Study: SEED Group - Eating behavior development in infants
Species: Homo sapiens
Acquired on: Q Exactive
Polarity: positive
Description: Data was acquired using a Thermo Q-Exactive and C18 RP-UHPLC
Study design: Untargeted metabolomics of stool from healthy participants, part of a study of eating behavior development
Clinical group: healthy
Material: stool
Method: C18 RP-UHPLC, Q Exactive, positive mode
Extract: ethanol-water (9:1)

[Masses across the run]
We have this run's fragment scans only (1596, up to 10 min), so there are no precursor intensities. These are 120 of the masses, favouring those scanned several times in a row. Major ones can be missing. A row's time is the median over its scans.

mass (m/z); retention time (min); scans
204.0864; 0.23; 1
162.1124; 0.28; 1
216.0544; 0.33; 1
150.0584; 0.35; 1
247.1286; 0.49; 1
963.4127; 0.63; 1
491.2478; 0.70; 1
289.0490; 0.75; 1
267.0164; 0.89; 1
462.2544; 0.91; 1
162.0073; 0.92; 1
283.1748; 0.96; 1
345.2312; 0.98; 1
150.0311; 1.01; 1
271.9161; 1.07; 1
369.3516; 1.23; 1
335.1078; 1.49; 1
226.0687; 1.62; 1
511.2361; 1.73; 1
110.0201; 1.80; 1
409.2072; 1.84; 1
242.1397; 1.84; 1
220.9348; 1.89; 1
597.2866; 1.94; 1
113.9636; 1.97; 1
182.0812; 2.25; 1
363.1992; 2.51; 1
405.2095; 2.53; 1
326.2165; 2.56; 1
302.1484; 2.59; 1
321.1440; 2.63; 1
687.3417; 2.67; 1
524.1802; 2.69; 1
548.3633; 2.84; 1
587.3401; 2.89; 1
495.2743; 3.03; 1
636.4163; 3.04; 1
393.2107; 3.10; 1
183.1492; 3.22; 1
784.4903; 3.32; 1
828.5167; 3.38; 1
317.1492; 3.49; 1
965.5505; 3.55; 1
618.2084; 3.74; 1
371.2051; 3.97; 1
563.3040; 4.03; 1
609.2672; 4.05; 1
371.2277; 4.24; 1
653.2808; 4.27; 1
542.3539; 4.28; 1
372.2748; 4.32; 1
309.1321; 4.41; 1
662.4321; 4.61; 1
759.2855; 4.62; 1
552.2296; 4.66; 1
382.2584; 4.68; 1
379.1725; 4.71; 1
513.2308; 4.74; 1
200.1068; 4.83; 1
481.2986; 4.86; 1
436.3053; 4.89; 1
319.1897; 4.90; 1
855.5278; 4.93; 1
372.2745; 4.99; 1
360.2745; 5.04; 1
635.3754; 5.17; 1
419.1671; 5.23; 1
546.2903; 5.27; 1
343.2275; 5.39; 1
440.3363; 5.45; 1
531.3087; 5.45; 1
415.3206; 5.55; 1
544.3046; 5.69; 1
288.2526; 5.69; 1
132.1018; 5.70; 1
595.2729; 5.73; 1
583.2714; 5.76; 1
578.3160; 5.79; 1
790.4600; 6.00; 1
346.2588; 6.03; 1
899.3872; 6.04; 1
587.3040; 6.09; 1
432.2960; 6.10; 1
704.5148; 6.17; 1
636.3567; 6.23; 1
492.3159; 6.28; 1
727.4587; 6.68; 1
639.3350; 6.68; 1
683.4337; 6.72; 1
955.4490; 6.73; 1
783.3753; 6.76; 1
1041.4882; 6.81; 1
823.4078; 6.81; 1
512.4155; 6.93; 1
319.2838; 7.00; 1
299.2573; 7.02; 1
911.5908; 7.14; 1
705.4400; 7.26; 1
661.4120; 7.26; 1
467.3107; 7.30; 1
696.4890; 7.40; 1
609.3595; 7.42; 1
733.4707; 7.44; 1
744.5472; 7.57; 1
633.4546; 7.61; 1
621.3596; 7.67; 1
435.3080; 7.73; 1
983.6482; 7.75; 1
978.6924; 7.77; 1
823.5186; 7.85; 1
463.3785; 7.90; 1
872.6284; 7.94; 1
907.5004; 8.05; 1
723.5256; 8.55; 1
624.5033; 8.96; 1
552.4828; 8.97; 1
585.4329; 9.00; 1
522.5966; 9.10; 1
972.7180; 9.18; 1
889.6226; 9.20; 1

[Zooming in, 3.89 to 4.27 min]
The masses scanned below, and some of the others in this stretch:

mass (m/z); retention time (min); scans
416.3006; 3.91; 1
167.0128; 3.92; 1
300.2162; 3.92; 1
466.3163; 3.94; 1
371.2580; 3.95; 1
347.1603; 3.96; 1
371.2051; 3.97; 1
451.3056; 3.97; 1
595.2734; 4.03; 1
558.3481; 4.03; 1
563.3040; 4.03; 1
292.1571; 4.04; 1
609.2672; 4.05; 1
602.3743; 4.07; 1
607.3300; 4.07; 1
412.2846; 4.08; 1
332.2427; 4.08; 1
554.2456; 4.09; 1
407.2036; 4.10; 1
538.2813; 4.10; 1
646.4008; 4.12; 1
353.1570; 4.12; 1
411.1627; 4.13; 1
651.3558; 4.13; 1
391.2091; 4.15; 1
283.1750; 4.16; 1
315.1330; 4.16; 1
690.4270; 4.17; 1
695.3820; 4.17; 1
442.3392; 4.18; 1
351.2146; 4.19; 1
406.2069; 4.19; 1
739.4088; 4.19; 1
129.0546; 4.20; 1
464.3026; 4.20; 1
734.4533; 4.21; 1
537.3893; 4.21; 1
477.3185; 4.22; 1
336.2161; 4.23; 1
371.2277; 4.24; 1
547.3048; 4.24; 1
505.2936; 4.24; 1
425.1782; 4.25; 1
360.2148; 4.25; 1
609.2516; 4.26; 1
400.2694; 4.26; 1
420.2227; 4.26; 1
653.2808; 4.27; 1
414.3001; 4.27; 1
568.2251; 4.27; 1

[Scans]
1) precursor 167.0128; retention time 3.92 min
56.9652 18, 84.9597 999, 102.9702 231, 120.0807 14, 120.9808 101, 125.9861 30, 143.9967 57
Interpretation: Reads as inorganic or metal-containing ion.

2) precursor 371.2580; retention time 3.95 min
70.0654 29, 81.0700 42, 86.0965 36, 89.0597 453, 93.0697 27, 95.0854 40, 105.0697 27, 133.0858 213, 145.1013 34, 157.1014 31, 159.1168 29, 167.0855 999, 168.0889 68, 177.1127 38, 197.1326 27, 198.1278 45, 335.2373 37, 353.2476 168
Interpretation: Best ion formula, uncertain: C24H35O3+. Possibly formed in the source.
Peaks: 353.2476: C24H33O2+ (loss of H2O); 167.0855: C13H11+; 95.0854: C7H11+; 81.0700: C6H9+

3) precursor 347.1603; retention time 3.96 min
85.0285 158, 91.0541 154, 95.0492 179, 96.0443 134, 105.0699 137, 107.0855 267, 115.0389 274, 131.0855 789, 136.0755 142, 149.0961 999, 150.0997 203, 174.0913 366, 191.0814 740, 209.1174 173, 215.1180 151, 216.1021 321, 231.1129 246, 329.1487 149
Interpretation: Best ion formula, uncertain: C18H23N2O5+.
Peaks: 329.1487: C18H21N2O4+ (loss of H2O); 231.1129: C13H15N2O2+; 216.1021: C13H14NO2+; 215.1180: C13H15N2O+; 209.1174: C12H17O3+; 191.0814: C10H11N2O2+; 174.0913: C11H12NO+; 149.0961: C10H13O+; 136.0755: C8H10NO+; 131.0855: C10H11+; 115.0389: C5H7O3+; 107.0855: C8H11+; 105.0699: C8H9+; 96.0443: C5H6NO+; 95.0492: C6H7O+; 91.0541: C7H7+; 85.0285: C4H5O2+

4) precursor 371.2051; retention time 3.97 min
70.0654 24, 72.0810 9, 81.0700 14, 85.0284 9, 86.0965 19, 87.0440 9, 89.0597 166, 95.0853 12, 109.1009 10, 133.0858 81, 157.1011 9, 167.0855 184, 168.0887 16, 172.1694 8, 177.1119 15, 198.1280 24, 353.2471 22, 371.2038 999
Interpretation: Fragments with one fitting formula: 109.1009 C8H13+, 95.0853 C7H11+, 89.0597 C4H9O2+, 86.0965 C5H12N+, 85.0284 C4H5O2+, 81.0700 C6H9+, 70.0654 C4H8N+. Formula: undetermined. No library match.

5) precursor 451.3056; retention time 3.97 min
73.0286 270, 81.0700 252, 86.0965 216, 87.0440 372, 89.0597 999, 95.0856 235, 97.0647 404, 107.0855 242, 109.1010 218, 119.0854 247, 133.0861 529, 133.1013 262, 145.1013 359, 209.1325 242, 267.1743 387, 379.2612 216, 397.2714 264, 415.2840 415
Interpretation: Losses from the precursor: 2 H2O to 415.2840. Fragments with one fitting formula: 145.1013 C11H13+, 119.0854 C9H11+, 109.1010 C8H13+, 107.0855 C8H11+, 97.0647 C6H9O+, 95.0856 C7H11+, 89.0597 C4H9O2+, 87.0440 C4H7O2+, 86.0965 C5H12N+, 81.0700 C6H9+, 73.0286 C3H5O2+. Formula: undetermined. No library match.

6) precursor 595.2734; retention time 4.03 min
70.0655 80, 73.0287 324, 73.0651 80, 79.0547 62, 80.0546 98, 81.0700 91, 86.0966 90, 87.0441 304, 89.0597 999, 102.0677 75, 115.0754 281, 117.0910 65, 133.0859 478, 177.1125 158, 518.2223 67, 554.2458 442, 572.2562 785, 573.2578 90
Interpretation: Fragments with one fitting formula: 117.0910 C6H13O2+, 115.0754 C6H11O2+, 89.0597 C4H9O2+, 87.0441 C4H7O2+, 86.0966 C5H12N+, 81.0700 C6H9+, 79.0547 C6H7+, 73.0651 C4H9O+, 73.0287 C3H5O2+, 70.0655 C4H8N+. Formula: undetermined. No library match.

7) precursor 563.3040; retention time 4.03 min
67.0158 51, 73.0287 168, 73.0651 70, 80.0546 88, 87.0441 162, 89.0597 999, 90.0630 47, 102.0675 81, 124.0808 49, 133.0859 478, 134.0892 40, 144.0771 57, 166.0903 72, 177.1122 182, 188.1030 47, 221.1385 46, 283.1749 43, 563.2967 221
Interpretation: C25H48NaO12+; most likely C25H48O12 as [M+Na]+. No structure assigned. This ion alone may not settle the call.
Peaks: 283.1749: C12H27O7+; 221.1385: C10H21O5+; 177.1122: C8H17O4+; 89.0597: C4H9O2+; 87.0441: C4H7O2+; 73.0651: C4H9O+; 73.0287: C3H5O2+; 67.0158: C2H4NaO+

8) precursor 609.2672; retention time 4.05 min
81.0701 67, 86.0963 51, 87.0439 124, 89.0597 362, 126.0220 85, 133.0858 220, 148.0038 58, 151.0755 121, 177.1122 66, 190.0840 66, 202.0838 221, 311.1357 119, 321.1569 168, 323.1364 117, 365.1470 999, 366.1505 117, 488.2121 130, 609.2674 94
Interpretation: C33H38N4NaO6+; most likely C33H38N4O6 as [M+Na]+. No structure assigned. Likely class: Tetrapyrroles and derivatives. This ion alone may not settle the call.
Peaks: 609.2674: C33H38N4NaO6+ precursor; 202.0838: C10H13NNaO2+; 190.0840: C9H13NNaO2+; 151.0755: C9H11O2+; 87.0439: C4H7O2+; 86.0963: C5H12N+; 81.0701: C6H9+

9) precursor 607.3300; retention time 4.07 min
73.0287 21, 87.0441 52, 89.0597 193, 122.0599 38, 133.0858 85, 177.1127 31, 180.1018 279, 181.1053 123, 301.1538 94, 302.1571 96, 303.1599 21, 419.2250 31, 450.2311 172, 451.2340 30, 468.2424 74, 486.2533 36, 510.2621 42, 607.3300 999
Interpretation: Best ion formula, uncertain: C29H51O13+. A better scan would help confirm this.

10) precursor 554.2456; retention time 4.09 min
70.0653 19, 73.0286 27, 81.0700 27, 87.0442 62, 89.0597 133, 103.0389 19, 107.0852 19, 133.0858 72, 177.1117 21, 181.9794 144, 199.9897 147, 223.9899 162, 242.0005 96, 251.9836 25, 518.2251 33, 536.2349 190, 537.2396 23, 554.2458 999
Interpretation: Losses from the precursor: H2O to 536.2349, 2 H2O to 518.2251. Fragments with one fitting formula: 107.0852 C8H11+, 103.0389 C4H7O3+, 89.0597 C4H9O2+, 87.0442 C4H7O2+, 81.0700 C6H9+, 73.0286 C3H5O2+, 70.0653 C4H8N+. Formula: undetermined. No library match.

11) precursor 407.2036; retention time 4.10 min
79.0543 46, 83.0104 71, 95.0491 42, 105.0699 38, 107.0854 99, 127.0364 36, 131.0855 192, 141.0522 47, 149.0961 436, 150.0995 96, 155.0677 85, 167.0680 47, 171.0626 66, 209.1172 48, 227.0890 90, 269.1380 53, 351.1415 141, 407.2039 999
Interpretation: C20H32NaO7+; most likely C20H32O7 as [M+Na]+. No structure assigned.
Peaks: 407.2039: C20H32NaO7+ precursor; 351.1415: C16H24NaO7+ (loss of C4H8); 269.1380: C14H21O5+; 227.0890: C9H16NaO5+; 209.1172: C12H17O3+; 171.0626: C6H12NaO4+; 167.0680: C7H12NaO3+; 155.0677: C6H12NaO3+; 149.0961: C10H13O+; 141.0522: C5H10NaO3+; 131.0855: C10H11+; 127.0364: C4H8NaO3+; 107.0854: C8H11+; 105.0699: C8H9+; 95.0491: C6H7O+; 83.0104: C2H4NaO2+; 79.0543: C6H7+

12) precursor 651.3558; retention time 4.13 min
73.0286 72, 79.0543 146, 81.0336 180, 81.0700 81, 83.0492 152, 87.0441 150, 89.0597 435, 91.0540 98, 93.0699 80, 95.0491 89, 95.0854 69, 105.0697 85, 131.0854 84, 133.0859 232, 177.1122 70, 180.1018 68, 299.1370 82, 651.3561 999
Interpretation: Fragments with one fitting formula: 131.0854 C10H11+, 105.0697 C8H9+, 95.0854 C7H11+, 95.0491 C6H7O+, 93.0699 C7H9+, 91.0540 C7H7+, 89.0597 C4H9O2+, 87.0441 C4H7O2+, 83.0492 C5H7O+, 81.0700 C6H9+, 81.0336 C5H5O+, 79.0543 C6H7+, 73.0286 C3H5O2+. Formula: undetermined. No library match.

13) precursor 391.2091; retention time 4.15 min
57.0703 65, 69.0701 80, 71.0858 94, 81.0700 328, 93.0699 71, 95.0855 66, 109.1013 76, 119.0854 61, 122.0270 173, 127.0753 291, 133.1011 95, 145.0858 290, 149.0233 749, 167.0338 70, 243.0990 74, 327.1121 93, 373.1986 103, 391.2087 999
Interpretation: Best ion formula, uncertain: C20H32NaO6+.
Peaks: 391.2087: C20H32NaO6+ precursor; 373.1986: C20H30NaO5+ (loss of H2O); 243.0990: C13H16NaO3+; 167.0338: C8H7O4+; 149.0233: C8H5O3+; 145.0858: C7H13O3+; 127.0753: C7H11O2+; 119.0854: C9H11+; 109.1013: C8H13+; 95.0855: C7H11+; 93.0699: C7H9+; 81.0700: C6H9+; 71.0858: C5H11+; 69.0701: C5H9+; 57.0703: C4H9+

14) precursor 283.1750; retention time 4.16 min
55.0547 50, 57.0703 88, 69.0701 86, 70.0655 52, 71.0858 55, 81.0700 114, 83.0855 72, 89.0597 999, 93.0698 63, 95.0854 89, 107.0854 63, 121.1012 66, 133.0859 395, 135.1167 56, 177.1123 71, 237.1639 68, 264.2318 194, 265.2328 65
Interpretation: [M+H]+ of C12H26O7; best candidate, uncertain: Hexaethylene glycol, OCCOCCOCCOCCOCCOCCO. Likely class: Organooxygen compounds.
Peaks: 177.1123: C8H17O4+; 135.1167: C10H15+; 121.1012: C9H13+; 107.0854: C8H11+; 95.0854: C7H11+; 93.0698: C7H9+; 89.0597: C4H9O2+; 83.0855: C6H11+; 81.0700: C6H9+; 71.0858: C5H11+; 69.0701: C5H9+; 57.0703: C4H9+; 55.0547: C4H7+
Candidates for C12H26O7 [M+H]+, with the chance of each: Hexaethylene glycol, OCCOCCOCCOCCOCCOCCO: 56%; something else: 44%

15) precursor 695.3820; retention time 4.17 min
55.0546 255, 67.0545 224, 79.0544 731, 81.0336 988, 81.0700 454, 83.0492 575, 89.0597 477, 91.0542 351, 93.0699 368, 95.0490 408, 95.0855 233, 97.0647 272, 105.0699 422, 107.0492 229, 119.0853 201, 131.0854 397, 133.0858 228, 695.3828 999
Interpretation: Fragments with one fitting formula: 131.0854 C10H11+, 119.0853 C9H11+, 107.0492 C7H7O+, 105.0699 C8H9+, 97.0647 C6H9O+, 95.0855 C7H11+, 95.0490 C6H7O+, 93.0699 C7H9+, 91.0542 C7H7+, 89.0597 C4H9O2+, 83.0492 C5H7O+, 81.0700 C6H9+, 81.0336 C5H5O+, 79.0544 C6H7+, 67.0545 C5H7+, 55.0546 C4H7+. Formula: undetermined. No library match.

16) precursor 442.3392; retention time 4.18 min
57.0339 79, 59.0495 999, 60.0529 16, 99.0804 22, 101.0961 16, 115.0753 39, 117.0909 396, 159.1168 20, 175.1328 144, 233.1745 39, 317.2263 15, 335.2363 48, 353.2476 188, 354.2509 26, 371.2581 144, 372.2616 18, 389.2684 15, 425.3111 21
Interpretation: Best ion formula, uncertain: C21H48NO8+. This ion alone may not settle the call.
Peaks: 175.1328: C9H19O3+; 117.0909: C6H13O2+; 59.0495: C3H7O+; 57.0339: C3H5O+

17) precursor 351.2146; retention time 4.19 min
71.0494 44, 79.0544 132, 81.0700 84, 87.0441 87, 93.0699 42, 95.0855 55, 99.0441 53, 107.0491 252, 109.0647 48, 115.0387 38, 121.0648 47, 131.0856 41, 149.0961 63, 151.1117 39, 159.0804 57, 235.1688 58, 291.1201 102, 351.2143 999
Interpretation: Fragments with one fitting formula: 151.1117 C10H15O+, 149.0961 C10H13O+, 131.0856 C10H11+, 121.0648 C8H9O+, 115.0387 C5H7O3+, 109.0647 C7H9O+, 107.0491 C7H7O+, 99.0441 C5H7O2+, 95.0855 C7H11+, 93.0699 C7H9+, 87.0441 C4H7O2+, 81.0700 C6H9+, 79.0544 C6H7+, 71.0494 C4H7O+. Formula: undetermined. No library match.

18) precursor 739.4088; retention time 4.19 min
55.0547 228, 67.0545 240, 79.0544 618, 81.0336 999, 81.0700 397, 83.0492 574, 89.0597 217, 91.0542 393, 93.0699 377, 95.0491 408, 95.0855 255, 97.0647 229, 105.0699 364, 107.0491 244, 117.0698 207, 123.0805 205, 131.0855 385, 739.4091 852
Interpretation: C33H64NaO16+; most likely C33H64O16 as [M+Na]+. No structure assigned. This ion alone may not settle the call.
Peaks: 739.4091: C33H64NaO16+ precursor; 131.0855: C10H11+; 123.0805: C8H11O+; 117.0698: C9H9+; 107.0491: C7H7O+; 105.0699: C8H9+; 97.0647: C6H9O+; 95.0855: C7H11+; 95.0491: C6H7O+; 93.0699: C7H9+; 91.0542: C7H7+; 89.0597: C4H9O2+; 83.0492: C5H7O+; 81.0700: C6H9+; 81.0336: C5H5O+; 79.0544: C6H7+; 67.0545: C5H7+; 55.0547: C4H7+

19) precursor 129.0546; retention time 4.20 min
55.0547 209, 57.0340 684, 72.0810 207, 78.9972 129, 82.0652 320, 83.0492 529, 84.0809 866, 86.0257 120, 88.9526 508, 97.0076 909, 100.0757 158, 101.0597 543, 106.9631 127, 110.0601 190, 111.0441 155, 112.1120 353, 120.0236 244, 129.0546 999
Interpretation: Losses from the precursor: H2O to 111.0441, CO to 101.0597, CH2O2 to 83.0492, C2H2O3 to 55.0547. Fragments with one fitting formula: 111.0441 C6H7O2+, 101.0597 C5H9O2+, 83.0492 C5H7O+, 57.0340 C3H5O+, 55.0547 C4H7+. Formula: undetermined. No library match.

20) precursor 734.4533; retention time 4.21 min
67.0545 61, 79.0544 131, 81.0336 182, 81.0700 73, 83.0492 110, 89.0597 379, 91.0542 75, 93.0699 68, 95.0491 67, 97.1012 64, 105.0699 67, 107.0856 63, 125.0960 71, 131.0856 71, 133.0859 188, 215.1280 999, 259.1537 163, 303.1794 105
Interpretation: Elutes with scan 18, and the two masses fit one molecule, C33H64O16, as [M+Na]+ there and [M+NH4]+ here. That would make the ion C33H68NO16+.
Peaks: 303.1794: C15H27O6+; 259.1537: C13H23O5+; 215.1280: C11H19O4+; 131.0856: C10H11+; 125.0960: C8H13O+; 107.0856: C8H11+; 105.0699: C8H9+; 97.1012: C7H13+; 95.0491: C6H7O+; 93.0699: C7H9+; 91.0542: C7H7+; 89.0597: C4H9O2+; 83.0492: C5H7O+; 81.0700: C6H9+; 81.0336: C5H5O+; 79.0544: C6H7+; 67.0545: C5H7+

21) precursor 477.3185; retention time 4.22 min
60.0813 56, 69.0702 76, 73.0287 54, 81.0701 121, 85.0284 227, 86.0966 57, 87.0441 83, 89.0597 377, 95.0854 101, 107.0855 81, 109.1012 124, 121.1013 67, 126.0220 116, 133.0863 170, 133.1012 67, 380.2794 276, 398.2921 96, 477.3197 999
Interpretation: Fragments with one fitting formula: 121.1013 C9H13+, 109.1012 C8H13+, 107.0855 C8H11+, 95.0854 C7H11+, 89.0597 C4H9O2+, 87.0441 C4H7O2+, 86.0966 C5H12N+, 85.0284 C4H5O2+, 81.0701 C6H9+, 73.0287 C3H5O2+, 69.0702 C5H9+, 60.0813 C3H10N+. Formula: undetermined. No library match.

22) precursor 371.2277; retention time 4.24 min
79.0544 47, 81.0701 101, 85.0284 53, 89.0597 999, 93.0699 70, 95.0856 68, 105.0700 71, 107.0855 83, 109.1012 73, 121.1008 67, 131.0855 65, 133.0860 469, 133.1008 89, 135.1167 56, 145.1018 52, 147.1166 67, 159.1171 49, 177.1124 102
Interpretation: Candidate ion formulas, none certain: C16H35O9+, score 0.85. Top candidate: [M+H]+ of C16H34O9. Under C16H35O9+: assigned ions: 177.1124 C8H17O4+, 159.1171 C12H15+, 147.1166 C11H15+, 145.1018 C11H13+, 135.1167 C10H15+, 131.0855 C10H11+, 121.1008 C9H13+, 109.1012 C8H13+, 107.0855 C8H11+, 105.0700 C8H9+, 95.0856 C7H11+, 93.0699 C7H9+, 89.0597 C4H9O2+, 85.0284 C4H5O2+, 81.0701 C6H9+, 79.0544 C6H7+. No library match.

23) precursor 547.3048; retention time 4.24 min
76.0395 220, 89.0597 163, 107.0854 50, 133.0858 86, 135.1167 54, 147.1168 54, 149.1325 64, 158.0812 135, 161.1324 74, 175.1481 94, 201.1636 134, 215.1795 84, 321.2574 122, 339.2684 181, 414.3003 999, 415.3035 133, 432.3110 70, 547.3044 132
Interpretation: Ion formula C26H47N2O8S+; adduct and structure open.

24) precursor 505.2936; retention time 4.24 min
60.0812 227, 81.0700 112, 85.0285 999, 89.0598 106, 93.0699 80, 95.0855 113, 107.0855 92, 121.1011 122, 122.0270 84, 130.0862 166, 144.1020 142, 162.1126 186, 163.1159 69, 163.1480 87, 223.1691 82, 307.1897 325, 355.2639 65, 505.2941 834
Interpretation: Fragments with one fitting formula: 163.1480 C12H19+, 162.1126 C7H16NO3+, 144.1020 C7H14NO2+, 130.0862 C6H12NO2+, 121.1011 C9H13+, 107.0855 C8H11+, 95.0855 C7H11+, 93.0699 C7H9+, 89.0598 C4H9O2+, 85.0285 C4H5O2+, 81.0700 C6H9+, 60.0812 C3H10N+. Formula: undetermined. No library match.

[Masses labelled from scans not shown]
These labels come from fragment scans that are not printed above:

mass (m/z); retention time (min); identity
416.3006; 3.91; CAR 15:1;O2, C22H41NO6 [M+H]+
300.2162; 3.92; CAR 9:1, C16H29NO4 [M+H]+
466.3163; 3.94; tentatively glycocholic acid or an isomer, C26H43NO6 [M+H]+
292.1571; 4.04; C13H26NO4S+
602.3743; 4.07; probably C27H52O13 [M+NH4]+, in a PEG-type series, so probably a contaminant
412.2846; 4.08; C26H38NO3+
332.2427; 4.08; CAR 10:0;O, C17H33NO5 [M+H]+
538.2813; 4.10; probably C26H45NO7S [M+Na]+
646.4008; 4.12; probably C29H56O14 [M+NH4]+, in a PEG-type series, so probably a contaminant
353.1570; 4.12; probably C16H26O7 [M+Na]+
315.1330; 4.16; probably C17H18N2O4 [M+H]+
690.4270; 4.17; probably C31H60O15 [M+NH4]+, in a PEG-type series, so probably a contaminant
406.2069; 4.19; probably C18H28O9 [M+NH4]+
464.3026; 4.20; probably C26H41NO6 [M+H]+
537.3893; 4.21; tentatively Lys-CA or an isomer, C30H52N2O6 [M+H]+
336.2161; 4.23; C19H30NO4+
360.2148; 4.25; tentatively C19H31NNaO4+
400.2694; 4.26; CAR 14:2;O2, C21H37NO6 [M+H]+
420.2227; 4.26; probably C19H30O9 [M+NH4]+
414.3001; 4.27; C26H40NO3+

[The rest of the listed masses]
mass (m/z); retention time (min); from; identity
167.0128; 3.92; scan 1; probably an inorganic or metal-containing ion
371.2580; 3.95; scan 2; tentatively C24H35O3+
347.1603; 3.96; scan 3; tentatively C18H23N2O5+
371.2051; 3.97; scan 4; no label
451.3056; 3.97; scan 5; no label
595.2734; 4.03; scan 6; no label
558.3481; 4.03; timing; probably [M+NH4]+ of the molecule that gives 563.3040 (C25H48O12), in a PEG-type series, so probably a contaminant
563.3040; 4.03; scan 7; probably C25H48O12 [M+Na]+, in a PEG-type series, so probably a contaminant
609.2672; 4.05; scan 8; probably C33H38N4O6 [M+Na]+
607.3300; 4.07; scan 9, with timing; tentatively C29H51O13+, though it may just be [M+Na]+ of the molecule that gives 602.3743 (C27H52O13)
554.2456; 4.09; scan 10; no label
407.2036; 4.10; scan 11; probably C20H32O7 [M+Na]+
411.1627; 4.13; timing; probably [M+Na]+ of the molecule that gives 406.2069 (C18H28O9)
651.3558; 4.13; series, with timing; probably [M+Na]+ of the molecule that gives 646.4008 (C29H56O14), in a PEG-type series, so probably a contaminant
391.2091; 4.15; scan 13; tentatively C20H32NaO6+
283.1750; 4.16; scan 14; tentatively Hexaethylene glycol, C12H26O7 [M+H]+, usually a lab contaminant
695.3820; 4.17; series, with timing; probably [M+Na]+ of the molecule that gives 690.4270 (C31H60O15), in a PEG-type series, so probably a contaminant
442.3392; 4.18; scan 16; tentatively C21H48NO8+
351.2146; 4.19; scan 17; no label
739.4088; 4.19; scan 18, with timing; probably [M+Na]+ of the molecule that gives 734.4533 (C33H64O16), in a PEG-type series, so probably a contaminant
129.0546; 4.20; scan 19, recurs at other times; no label (perhaps background, or a peak's tail)
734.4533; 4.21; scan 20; probably C33H64O16 [M+NH4]+, in a PEG-type series, so probably a contaminant
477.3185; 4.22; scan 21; no label
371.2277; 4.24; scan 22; no label
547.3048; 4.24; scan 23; probably C26H47N2O8S+
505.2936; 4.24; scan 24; no label
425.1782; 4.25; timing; probably [M+Na]+ of the molecule that gives 420.2227 (C19H30O9)
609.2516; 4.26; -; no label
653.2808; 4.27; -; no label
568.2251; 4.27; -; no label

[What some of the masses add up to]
- At 4.03 min, 2 masses probably come from one molecule, C25H48O12, in a PEG-type series, so probably a contaminant: 563.3040 [M+Na]+ and 558.3481 [M+NH4]+.
- At 4.12 min, 2 masses probably come from one molecule, C29H56O14, in a PEG-type series, so probably a contaminant: 646.4008 [M+NH4]+ and 651.3558 [M+Na]+.
- At 4.17 min, 2 masses probably come from one molecule, C31H60O15, in a PEG-type series, so probably a contaminant: 690.4270 [M+NH4]+ and 695.3820 [M+Na]+.
- At 4.19 min, 2 masses probably come from one molecule, C18H28O9: 406.2069 [M+NH4]+ and 411.1627 [M+Na]+.
- At 4.21 min, 2 masses probably come from one molecule, C33H64O16, in a PEG-type series, so probably a contaminant: 734.4533 [M+NH4]+ and 739.4088 [M+Na]+.
- At 4.26 min, 2 masses probably come from one molecule, C19H30O9: 420.2227 [M+NH4]+ and 425.1782 [M+Na]+.